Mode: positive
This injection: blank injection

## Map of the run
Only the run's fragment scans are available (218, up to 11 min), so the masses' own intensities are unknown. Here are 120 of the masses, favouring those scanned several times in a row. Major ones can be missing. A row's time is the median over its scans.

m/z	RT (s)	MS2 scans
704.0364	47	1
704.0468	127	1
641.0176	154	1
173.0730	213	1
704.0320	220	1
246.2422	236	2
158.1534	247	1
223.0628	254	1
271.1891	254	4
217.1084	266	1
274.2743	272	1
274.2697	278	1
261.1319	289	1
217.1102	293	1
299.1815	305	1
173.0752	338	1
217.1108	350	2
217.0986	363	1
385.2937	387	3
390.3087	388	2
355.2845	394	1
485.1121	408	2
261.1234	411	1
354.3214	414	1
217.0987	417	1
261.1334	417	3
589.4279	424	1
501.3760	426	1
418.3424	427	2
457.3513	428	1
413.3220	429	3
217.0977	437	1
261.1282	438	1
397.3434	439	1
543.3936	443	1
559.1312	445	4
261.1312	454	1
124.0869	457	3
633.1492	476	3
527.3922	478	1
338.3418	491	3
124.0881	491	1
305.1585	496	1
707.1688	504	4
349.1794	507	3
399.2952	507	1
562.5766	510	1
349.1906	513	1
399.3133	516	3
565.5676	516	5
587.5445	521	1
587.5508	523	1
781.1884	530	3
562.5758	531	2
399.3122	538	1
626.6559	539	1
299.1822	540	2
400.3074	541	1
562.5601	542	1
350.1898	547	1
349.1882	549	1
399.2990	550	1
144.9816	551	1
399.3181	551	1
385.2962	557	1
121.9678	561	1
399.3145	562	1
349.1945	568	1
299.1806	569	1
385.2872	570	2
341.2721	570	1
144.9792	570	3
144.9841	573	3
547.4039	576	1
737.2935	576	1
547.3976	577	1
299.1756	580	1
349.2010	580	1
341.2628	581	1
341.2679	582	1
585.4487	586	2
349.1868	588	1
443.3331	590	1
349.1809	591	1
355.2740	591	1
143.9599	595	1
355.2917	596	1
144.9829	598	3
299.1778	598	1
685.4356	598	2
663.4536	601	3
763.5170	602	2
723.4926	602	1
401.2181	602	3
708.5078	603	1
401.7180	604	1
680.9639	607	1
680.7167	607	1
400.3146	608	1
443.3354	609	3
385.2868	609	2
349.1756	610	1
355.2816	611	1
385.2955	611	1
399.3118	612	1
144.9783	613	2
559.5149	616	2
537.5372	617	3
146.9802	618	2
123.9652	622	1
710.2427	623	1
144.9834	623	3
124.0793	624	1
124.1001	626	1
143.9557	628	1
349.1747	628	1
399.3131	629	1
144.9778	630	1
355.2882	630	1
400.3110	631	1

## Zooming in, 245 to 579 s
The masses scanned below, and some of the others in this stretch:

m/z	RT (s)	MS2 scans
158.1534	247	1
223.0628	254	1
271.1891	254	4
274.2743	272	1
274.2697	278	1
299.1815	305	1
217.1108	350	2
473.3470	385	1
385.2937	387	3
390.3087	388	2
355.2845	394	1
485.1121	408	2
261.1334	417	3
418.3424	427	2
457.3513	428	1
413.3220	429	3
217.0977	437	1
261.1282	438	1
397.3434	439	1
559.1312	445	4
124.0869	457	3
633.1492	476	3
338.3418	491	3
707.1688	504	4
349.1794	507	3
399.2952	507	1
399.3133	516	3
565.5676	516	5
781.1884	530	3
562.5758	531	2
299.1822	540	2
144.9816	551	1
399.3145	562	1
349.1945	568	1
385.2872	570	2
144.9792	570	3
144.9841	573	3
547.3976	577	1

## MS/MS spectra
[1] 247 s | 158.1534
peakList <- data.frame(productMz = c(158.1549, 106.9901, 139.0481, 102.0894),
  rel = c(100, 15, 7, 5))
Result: Ion formula C9H20NO+; adduct and structure open. A better scan would help confirm this.

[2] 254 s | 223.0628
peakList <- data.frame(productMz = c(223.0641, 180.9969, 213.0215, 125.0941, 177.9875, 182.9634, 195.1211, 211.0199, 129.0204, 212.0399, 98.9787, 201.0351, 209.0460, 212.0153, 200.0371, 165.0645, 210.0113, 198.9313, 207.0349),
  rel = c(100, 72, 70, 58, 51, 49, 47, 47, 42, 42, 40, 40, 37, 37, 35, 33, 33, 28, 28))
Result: Likely siloxane background ion. A better scan would help confirm this.

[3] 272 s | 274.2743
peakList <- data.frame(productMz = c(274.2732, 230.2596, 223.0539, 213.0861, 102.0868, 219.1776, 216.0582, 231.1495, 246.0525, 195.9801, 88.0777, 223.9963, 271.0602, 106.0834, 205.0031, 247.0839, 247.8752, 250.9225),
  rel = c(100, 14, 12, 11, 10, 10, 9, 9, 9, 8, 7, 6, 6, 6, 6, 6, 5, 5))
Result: Ion formula probably C16H36NO2+.

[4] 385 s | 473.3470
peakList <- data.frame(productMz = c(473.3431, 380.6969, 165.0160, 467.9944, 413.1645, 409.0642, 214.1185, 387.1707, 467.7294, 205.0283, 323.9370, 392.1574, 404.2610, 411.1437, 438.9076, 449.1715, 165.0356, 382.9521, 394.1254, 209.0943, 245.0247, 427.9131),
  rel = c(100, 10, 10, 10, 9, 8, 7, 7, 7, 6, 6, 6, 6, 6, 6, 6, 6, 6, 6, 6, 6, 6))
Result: Ion formula probably C24H50NaO7+. A better scan would help confirm this.

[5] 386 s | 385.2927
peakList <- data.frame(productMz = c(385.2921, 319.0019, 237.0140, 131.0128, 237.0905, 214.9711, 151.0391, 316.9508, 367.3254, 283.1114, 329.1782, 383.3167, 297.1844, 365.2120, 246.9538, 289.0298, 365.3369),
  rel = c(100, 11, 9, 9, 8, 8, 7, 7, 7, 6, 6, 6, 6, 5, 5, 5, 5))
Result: Ion formula probably C20H42NaO5+. A better scan would help confirm this.

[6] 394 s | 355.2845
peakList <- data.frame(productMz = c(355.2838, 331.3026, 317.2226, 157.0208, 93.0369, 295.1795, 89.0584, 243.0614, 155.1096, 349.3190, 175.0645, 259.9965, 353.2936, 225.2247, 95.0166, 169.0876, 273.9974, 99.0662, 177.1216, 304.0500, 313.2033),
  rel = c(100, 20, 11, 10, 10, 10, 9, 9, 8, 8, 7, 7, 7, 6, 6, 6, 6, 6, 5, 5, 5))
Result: Ion formula probably C21H39O4+. A better scan would help confirm this.

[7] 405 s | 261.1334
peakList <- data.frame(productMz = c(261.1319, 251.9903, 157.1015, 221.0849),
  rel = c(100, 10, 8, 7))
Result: Ion formula probably C12H21O6+.

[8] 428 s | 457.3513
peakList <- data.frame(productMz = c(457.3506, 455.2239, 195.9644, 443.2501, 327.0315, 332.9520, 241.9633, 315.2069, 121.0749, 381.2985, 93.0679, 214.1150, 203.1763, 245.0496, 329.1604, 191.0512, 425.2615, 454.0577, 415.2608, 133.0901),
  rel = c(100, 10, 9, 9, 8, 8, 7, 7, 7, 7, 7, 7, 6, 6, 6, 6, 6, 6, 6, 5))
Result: Ion formula probably C24H50NaO6+. This ion alone may not settle the call.

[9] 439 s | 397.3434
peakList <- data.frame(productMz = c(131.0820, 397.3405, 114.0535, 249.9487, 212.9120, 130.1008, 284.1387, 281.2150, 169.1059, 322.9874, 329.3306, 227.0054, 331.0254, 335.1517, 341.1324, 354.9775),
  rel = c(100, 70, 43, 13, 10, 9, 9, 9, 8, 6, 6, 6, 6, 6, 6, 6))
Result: C23H45N2O3+; most likely C23H44N2O3 as [M+H]+. No structure assigned. A better scan would help confirm this.
Candidates for C23H44N2O3 [M+H]+, with the chance of each: CCCCCCCCCCCCCCCCCC(=O)NCCN1CCOC1=O (in silico) 10% | something else 90%

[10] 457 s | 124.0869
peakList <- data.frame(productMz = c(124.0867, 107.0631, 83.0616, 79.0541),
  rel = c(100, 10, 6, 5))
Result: Ion formula C6H10N3+; adduct and structure open.

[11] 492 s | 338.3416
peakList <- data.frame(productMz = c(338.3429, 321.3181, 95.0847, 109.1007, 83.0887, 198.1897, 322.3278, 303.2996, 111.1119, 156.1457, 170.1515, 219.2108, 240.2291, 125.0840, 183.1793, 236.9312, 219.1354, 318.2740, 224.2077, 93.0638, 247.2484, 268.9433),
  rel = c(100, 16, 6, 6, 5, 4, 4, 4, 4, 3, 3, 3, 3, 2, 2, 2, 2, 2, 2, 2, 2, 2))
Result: Assigned product ions: 109.1007 C8H13+, 95.0847 C7H11+. Ion formula C22H44NO+; adduct and structure open.

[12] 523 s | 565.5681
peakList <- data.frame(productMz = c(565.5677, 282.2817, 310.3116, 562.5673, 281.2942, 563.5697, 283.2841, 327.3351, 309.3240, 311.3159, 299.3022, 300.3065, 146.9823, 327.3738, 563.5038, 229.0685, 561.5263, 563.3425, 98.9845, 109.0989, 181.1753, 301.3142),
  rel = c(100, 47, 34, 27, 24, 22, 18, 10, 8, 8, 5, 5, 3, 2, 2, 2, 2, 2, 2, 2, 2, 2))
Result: Ion formula C36H73N2O2+; adduct and structure open. A better scan would help confirm this.

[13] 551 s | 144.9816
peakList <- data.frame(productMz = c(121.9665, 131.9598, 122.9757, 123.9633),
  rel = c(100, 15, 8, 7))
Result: Likely inorganic or metal-containing ion.

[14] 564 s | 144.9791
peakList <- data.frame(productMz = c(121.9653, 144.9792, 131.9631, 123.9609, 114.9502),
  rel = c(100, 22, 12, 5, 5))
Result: Likely inorganic or metal-containing ion. A better scan would help confirm this.

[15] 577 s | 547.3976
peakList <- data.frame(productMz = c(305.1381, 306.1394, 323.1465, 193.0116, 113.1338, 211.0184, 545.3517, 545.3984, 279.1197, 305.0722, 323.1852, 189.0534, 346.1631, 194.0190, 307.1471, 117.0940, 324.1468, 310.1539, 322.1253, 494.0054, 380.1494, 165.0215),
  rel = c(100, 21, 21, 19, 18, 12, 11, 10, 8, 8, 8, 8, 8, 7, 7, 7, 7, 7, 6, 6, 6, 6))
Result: Peaks explained: 323.1852 C18H27O5+, 305.1381 C17H21O5+, 189.0534 C11H9O3+. Ion formula probably C33H55O6+.

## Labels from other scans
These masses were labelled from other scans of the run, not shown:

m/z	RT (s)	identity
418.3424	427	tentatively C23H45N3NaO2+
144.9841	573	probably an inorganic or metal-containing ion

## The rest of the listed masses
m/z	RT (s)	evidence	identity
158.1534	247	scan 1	probably C9H20NO+
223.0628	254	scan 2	probably a siloxane background ion
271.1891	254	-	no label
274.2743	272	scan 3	tentatively C16H36NO2+
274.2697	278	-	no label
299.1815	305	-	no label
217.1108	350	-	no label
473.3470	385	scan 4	tentatively C24H50NaO7+
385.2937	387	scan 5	tentatively C20H42NaO5+
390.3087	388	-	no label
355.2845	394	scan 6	tentatively C21H39O4+
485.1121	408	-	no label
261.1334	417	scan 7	tentatively C12H21O6+
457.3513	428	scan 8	tentatively C24H50NaO6+
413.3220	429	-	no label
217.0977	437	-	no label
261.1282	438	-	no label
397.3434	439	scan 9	probably C23H44N2O3 [M+H]+
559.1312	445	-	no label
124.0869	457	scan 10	probably C6H10N3+
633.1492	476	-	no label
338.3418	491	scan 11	probably C22H44NO+
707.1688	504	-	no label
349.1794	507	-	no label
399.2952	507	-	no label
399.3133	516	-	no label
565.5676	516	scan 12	probably C36H73N2O2+
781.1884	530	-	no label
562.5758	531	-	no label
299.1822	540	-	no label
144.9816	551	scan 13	probably an inorganic or metal-containing ion
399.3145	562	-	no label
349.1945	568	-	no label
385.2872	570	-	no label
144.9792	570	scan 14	probably an inorganic or metal-containing ion
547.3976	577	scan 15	tentatively C33H55O6+